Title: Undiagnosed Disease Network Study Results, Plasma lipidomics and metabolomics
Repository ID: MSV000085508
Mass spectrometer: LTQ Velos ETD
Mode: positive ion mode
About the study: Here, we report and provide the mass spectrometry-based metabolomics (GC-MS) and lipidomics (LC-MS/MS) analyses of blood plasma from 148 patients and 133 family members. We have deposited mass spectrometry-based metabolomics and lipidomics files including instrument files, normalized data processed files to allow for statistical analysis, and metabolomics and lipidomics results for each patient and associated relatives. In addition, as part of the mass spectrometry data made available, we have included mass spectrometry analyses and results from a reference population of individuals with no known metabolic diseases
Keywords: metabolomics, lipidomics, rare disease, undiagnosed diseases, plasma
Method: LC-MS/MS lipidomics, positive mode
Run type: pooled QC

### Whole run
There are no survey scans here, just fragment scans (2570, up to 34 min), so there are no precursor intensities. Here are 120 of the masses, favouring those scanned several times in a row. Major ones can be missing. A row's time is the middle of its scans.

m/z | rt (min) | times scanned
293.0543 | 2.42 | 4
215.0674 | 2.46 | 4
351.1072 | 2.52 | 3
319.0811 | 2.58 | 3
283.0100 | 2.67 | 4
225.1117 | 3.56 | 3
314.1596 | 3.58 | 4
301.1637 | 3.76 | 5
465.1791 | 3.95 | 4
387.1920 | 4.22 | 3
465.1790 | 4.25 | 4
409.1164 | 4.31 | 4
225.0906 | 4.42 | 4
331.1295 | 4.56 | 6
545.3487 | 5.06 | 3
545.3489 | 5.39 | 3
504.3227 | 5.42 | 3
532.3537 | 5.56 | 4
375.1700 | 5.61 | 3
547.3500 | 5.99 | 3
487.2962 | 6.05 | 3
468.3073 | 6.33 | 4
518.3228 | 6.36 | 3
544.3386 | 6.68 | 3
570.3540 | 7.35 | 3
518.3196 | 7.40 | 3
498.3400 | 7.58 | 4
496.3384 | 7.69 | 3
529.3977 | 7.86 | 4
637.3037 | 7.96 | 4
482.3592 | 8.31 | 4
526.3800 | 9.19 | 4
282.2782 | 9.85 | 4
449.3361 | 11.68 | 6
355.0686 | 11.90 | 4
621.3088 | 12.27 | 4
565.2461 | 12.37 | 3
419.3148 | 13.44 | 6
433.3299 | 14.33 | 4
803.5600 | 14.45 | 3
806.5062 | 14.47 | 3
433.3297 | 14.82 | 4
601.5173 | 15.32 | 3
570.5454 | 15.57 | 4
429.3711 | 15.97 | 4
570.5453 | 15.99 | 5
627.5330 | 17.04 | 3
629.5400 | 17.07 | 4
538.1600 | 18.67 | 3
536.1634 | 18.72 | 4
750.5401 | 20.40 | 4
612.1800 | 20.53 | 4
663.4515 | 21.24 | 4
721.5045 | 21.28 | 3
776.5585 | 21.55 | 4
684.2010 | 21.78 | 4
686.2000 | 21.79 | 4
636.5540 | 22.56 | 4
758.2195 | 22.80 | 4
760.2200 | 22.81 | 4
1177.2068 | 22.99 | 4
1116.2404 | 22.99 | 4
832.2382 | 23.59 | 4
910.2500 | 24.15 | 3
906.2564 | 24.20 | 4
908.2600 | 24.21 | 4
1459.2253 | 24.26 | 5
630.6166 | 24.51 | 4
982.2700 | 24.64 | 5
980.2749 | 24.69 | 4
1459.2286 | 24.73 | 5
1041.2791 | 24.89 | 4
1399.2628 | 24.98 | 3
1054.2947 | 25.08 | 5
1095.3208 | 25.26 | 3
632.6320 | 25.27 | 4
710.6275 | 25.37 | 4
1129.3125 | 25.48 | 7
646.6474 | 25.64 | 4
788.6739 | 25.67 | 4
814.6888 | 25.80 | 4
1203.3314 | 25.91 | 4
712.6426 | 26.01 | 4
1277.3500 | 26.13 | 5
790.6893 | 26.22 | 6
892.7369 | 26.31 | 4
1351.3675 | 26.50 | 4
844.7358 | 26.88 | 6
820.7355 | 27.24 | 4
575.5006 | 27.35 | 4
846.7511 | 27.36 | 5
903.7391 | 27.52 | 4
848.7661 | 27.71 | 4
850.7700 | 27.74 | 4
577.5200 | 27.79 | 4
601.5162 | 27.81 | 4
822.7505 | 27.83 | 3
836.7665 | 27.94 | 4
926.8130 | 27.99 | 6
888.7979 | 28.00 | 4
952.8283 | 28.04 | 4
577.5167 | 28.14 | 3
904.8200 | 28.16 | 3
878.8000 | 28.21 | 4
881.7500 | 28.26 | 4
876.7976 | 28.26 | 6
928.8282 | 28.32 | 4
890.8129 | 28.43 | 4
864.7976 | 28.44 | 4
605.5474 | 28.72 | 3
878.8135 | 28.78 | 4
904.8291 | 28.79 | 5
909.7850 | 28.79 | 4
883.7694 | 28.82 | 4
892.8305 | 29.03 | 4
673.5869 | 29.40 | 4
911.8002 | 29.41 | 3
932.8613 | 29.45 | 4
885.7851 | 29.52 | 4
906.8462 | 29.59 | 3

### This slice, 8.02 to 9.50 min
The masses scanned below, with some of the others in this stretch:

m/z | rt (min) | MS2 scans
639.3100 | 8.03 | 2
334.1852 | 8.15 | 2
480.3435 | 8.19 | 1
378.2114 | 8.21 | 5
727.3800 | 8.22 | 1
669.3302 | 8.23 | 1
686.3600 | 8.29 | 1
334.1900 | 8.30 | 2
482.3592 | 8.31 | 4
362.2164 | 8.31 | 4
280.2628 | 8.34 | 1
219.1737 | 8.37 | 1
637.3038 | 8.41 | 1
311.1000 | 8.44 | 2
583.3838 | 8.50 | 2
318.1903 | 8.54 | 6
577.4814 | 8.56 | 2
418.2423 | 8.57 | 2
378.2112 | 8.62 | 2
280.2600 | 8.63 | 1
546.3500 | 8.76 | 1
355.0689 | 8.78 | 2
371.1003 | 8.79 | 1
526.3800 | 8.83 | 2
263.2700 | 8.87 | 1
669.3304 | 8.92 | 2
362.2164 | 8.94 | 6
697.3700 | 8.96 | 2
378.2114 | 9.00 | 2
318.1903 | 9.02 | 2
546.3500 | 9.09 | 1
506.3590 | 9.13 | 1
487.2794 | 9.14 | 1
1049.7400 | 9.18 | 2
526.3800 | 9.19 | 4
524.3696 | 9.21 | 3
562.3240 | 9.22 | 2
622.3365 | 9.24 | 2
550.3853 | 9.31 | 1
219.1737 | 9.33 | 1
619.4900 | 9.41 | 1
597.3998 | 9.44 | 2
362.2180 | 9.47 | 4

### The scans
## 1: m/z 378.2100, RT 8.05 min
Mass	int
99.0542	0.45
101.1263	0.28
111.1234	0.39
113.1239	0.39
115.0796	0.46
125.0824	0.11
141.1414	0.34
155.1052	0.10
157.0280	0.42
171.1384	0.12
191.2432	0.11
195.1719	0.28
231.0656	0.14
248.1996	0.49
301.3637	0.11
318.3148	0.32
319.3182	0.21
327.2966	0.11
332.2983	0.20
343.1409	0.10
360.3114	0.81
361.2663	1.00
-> Ion formula probably C17H32NO8+. This scan alone may not settle the call.

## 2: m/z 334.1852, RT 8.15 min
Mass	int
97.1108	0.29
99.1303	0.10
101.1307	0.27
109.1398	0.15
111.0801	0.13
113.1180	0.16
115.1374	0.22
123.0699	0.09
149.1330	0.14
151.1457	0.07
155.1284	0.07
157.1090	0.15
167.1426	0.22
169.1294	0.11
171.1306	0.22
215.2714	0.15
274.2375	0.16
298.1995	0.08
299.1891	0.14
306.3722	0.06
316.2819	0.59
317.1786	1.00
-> Small ions: 167.1426 C11H19O+, 155.1284 C7H15N4+, 111.0801 C7H11O+.

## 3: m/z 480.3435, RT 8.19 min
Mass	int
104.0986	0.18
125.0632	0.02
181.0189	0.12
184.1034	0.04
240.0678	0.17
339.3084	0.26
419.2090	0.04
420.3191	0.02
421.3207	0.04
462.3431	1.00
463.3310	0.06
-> Ion formula probably C24H51NO6P+. This scan alone may not settle the call.

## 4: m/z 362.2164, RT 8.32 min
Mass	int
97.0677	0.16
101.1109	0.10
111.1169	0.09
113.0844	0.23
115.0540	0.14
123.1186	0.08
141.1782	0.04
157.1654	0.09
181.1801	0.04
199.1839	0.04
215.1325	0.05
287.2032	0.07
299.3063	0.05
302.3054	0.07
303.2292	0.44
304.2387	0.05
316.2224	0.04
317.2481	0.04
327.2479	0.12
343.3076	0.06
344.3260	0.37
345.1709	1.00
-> The ion is C17H32NO7+. This scan alone may not settle the call.

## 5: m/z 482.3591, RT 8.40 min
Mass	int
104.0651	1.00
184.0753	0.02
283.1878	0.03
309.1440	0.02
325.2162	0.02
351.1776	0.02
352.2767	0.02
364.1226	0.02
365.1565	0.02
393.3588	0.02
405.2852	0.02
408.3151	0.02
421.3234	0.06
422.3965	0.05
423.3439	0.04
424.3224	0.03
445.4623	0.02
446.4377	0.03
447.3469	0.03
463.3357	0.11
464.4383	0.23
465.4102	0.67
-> The ion is C24H53NO6P+. This scan alone may not settle the call. Some main peaks are unassigned, so the spectrum may be mixed.

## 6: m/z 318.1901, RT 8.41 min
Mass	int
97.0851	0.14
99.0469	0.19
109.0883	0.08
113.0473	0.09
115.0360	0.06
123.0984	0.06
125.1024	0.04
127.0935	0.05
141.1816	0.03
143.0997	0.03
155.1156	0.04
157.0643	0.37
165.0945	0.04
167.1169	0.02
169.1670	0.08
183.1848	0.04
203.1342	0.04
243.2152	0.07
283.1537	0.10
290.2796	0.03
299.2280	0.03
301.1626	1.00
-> Ion C15H28NO6+, likely [M+NH4]+ of C15H24O6; structure open. This scan alone may not settle the call.
Chance of each structure for C15H24O6 [M+NH4]+:
  0.10 CC=COC1C(C2COC(C)(C)O2)OC2OC(C)(C)OC21
  0.90 none of these
Peak assignments:
  157.0643 C11H9O+
  283.1537 C15H23O5+ (loss of H2O + NH3)
  301.1626 C15H25O6+ (loss of NH3)

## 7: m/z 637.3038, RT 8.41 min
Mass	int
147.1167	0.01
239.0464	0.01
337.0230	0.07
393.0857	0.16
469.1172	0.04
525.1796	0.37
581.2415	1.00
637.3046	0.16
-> [M+H]+ of C33H50O8P2; best candidate, uncertain: CC(C)(C)c1ccc(OP2(=O)OCC3(CO2)COP(=O)(Oc2ccc(C(C)(C)C)cc2C(C)(C)C)OC3)c(C(C)(C)C)c1. This scan alone may not settle the call.
Chance of each structure for C33H50O8P2 [M+H]+:
  0.57 CC(C)(C)c1ccc(OP2(=O)OCC3(CO2)COP(=O)(Oc2ccc(C(C)(C)C)cc2C(C)(C)C)OC3)c(C(C)(C)C)c1
  0.43 none of these
Peak assignments:
  337.0230 C11H15O8P2+
  393.0857 C15H23O8P2+
  469.1172 C21H27O8P2+
  525.1796 C25H35O8P2+
  581.2415 C29H43O8P2+ (loss of C4H8)
  637.3046 precursor

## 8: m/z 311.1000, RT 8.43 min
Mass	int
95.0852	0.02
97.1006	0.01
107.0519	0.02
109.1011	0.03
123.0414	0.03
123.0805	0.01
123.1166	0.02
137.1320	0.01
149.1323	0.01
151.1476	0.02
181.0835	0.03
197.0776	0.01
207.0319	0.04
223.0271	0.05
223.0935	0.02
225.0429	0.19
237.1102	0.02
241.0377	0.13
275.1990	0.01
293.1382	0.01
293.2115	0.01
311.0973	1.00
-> Small ions: 123.0805 C8H11O+, 109.1011 C8H13+, 97.1006 C7H13+, 95.0852 C7H11+.

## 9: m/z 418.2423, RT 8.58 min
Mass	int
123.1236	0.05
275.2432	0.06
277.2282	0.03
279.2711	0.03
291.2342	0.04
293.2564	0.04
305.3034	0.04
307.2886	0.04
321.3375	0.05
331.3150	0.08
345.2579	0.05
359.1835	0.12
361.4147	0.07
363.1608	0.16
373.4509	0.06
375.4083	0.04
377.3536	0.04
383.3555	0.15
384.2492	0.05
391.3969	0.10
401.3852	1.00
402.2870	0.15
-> Ion formula probably C20H36NO8+. This scan alone may not settle the call. Some main peaks are unassigned, so the spectrum may be mixed.

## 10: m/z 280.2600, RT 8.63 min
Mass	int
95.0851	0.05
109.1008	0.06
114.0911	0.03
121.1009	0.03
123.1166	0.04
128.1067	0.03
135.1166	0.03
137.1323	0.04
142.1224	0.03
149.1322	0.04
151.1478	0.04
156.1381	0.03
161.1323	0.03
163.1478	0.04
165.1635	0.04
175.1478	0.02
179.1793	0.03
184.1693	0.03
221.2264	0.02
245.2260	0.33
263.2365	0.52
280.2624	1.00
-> Ion formula probably C18H34NO+.
Peak assignments:
  95.0851 C7H11+
  109.1008 C8H13+
  114.0911 C6H12NO+
  121.1009 C9H13+
  123.1166 C9H15+
  128.1067 C7H14NO+
  135.1166 C10H15+
  137.1323 C10H17+
  142.1224 C8H16NO+
  149.1322 C11H17+
  151.1478 C11H19+
  156.1381 C9H18NO+
  163.1478 C12H19+
  165.1635 C12H21+
  179.1793 C13H23+
  184.1693 C11H22NO+ (loss of C7H12)
  221.2264 C16H29+ (loss of C2H5NO)
  245.2260 C18H29+ (loss of H2O + NH3)
  263.2365 C18H31O+ (loss of NH3)
  280.2624 precursor

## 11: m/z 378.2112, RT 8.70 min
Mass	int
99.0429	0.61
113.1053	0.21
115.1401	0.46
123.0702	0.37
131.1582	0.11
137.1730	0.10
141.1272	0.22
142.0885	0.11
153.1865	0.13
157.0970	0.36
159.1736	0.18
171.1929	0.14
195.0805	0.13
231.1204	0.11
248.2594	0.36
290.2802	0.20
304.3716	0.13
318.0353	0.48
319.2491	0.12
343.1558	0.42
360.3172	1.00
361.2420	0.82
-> Small ions: 159.1736 C10H23O+, 157.0970 C7H13N2O2+, 141.1272 C9H17O+.

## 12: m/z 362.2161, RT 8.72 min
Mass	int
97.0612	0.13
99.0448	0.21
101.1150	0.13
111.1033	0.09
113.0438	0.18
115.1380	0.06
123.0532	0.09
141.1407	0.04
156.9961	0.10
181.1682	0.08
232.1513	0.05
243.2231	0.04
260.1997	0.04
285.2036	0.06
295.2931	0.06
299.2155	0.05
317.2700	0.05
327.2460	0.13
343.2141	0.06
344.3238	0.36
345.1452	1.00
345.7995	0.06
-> The ion is C17H32NO7+. This scan alone may not settle the call.

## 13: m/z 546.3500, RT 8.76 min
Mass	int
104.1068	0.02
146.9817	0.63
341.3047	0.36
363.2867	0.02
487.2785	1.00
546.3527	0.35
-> Likely the lipid LPC 18:0 (C26H54NO7P, [M+Na]+).
Peak assignments:
  146.9817 C2H5NaO4P+
  341.3047 C21H41O3+
  487.2785 C23H45NaO7P+ (loss of C3H9N)
  546.3527 precursor

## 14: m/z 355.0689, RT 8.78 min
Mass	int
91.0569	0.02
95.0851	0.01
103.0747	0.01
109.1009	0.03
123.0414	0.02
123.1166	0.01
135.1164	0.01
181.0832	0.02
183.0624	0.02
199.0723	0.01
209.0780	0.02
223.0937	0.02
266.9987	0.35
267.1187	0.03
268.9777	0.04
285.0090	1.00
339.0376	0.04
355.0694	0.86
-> Likely siloxane background ion.

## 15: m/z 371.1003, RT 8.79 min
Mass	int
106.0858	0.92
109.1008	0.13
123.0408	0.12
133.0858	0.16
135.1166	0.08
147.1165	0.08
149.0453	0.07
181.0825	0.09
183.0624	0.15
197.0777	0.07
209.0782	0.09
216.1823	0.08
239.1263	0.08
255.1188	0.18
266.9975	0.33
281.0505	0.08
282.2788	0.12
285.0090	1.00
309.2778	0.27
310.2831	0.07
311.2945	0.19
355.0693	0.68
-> Likely siloxane background ion. This scan alone may not settle the call.

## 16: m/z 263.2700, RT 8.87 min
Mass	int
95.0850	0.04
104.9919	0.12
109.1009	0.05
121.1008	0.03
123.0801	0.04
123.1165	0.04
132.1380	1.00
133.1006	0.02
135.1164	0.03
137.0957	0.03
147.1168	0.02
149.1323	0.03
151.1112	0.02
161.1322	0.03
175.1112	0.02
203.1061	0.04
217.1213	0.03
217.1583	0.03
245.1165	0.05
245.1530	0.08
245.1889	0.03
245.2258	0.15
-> Ion formula probably C14H35N2O2+.
Peak assignments:
  109.1009 C8H13+
  123.1165 C9H15+
  132.1380 C7H18NO+

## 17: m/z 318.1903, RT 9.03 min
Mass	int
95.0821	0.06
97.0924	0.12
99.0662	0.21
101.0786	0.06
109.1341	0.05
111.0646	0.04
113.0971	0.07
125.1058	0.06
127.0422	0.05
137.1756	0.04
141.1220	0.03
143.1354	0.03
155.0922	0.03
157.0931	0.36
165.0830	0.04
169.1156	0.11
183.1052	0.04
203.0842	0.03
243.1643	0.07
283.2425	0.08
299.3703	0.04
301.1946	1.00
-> The ion is C15H28NO6+. This scan alone may not settle the call. Some main peaks are unassigned, so the spectrum may be mixed.

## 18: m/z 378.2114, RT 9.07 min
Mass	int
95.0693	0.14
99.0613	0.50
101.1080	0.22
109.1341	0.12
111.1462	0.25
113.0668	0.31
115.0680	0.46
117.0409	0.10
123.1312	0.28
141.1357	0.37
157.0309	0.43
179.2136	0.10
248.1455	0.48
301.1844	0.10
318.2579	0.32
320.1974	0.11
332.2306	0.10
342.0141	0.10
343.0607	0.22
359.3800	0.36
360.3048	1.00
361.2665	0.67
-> No confident match or formula.

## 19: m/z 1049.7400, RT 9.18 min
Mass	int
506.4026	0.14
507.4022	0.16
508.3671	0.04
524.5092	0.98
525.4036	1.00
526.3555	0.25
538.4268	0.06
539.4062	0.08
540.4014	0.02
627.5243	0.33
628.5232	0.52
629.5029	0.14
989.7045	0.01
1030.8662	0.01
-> Ion formula probably C52H109N2O14P2+. What was isolated is the M+2 isotope of that ion.

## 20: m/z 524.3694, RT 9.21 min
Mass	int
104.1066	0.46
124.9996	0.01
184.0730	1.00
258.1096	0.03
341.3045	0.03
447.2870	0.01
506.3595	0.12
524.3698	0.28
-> lysophosphatidylcholine; LPC 18:0; C26H54NO7P; [M+H]+.
Peak assignments:
  104.1066 C5H14NO+
  184.0730 C5H15NO4P+
  506.3595 C26H53NO6P+ (loss of H2O)
  524.3698 precursor

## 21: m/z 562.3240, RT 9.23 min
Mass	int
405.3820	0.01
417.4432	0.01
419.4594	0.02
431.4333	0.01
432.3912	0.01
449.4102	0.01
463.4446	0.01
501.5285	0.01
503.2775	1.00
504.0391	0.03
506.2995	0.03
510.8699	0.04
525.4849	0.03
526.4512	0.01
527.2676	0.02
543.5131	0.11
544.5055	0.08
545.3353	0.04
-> Appears at about the same time as scan 20, and together they fit one molecule, C26H54NO7P, as [M+H]+ there and [M+K]+ here. Tentatively the lipid LPC 18:0 (C26H54NO7P, [M+K]+). This scan alone may not settle the call.

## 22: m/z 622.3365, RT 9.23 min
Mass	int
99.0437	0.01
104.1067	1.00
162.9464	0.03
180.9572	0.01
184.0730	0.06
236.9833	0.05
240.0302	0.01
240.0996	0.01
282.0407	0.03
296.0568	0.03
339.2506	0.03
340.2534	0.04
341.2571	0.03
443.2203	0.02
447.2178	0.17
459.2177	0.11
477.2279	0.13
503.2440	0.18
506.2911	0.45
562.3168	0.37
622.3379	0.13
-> Mass differences fit C2H4O2 to 562.3168. Small ions: 104.1067 C5H14NO+. Commonly read as 104.1067 (choline), though other structures fit.

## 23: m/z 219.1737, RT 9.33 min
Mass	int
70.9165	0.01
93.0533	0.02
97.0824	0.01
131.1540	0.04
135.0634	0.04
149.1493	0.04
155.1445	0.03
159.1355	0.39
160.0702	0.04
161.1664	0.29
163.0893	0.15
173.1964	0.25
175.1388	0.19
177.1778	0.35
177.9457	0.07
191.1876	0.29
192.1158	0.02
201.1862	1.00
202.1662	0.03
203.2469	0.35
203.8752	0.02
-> Ion formula probably C15H23O+. This scan alone may not settle the call. Some main peaks are unassigned, so the spectrum may be mixed.

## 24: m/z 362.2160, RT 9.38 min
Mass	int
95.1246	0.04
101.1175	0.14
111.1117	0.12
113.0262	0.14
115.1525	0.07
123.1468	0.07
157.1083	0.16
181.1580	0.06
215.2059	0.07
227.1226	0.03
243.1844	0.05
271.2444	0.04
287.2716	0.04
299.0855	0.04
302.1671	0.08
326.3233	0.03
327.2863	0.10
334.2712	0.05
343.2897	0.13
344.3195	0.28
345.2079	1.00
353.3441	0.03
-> The ion is C17H32NO7+. This scan alone may not settle the call.

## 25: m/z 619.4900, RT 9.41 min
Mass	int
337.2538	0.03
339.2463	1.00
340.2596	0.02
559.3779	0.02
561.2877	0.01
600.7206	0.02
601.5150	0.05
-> Ion formula probably C36H68NaO6+. This scan alone may not settle the call.

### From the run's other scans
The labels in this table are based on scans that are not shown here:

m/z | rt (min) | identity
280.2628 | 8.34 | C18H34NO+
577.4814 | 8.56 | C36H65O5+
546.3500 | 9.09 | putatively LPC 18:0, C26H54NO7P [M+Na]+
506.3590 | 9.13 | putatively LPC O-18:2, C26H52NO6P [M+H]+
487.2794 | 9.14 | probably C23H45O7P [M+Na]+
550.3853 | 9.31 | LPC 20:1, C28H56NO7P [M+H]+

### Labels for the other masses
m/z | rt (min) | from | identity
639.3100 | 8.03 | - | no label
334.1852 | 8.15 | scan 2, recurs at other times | no label (perhaps background, or a peak's tail)
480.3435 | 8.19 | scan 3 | tentatively C24H51NO6P+
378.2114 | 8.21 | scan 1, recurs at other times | tentatively C17H32NO8+ (perhaps background, or a peak's tail)
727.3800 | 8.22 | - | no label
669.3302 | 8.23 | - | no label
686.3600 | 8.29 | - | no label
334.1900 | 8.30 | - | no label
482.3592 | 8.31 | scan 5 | probably C24H53NO6P+ (the spectrum may be mixed)
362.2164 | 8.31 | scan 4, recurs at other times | probably C17H32NO7+ (perhaps background, or a peak's tail)
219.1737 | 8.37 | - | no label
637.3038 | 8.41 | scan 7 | tentatively CC(C)(C)c1ccc(OP2(=O)OCC3(CO2)COP(=O)(Oc2ccc(C(C)(C)C)cc2C(C)(C)C)OC3)c(C(C)(C)C)c1, C33H50O8P2 [M+H]+, usually a lab contaminant
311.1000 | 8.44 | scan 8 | no label
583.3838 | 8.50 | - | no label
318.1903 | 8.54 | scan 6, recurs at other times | probably C15H24O6 [M+NH4]+ (perhaps background, or a peak's tail)
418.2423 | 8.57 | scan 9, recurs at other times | tentatively C20H36NO8+ (the spectrum may be mixed) (perhaps background, or a peak's tail)
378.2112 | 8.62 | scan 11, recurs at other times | no label (perhaps background, or a peak's tail)
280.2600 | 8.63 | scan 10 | tentatively C18H34NO+
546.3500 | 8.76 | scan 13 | likely LPC 18:0, C26H54NO7P [M+Na]+
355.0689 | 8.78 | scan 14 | probably a siloxane background ion
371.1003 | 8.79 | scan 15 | probably a siloxane background ion
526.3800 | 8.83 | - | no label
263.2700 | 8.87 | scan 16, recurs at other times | tentatively C14H35N2O2+ (perhaps background, or a peak's tail)
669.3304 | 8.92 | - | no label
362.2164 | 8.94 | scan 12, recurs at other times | probably C17H32NO7+ (perhaps background, or a peak's tail)
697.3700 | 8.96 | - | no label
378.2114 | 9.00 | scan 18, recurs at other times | no label (perhaps background, or a peak's tail)
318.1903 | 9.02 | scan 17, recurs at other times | probably C15H28NO6+ (the spectrum may be mixed) (perhaps background, or a peak's tail)
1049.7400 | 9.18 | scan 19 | perhaps an isotope peak of C52H109N2O14P2+
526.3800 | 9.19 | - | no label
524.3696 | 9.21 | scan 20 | LPC 18:0, C26H54NO7P [M+H]+
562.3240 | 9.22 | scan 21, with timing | probably [M+K]+ of the molecule that gives 524.3696 (LPC 18:0)
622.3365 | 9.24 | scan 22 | no label
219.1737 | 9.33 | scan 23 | tentatively C15H23O+ (the spectrum may be mixed)
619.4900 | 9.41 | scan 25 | tentatively C36H68NaO6+
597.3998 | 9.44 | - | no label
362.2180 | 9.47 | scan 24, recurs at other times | probably C17H32NO7+ (perhaps background, or a peak's tail)

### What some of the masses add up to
- At 9.21 min, 2 masses probably come from one molecule, LPC 18:0 (C26H54NO7P): 524.3696 [M+H]+ and 562.3240 [M+K]+.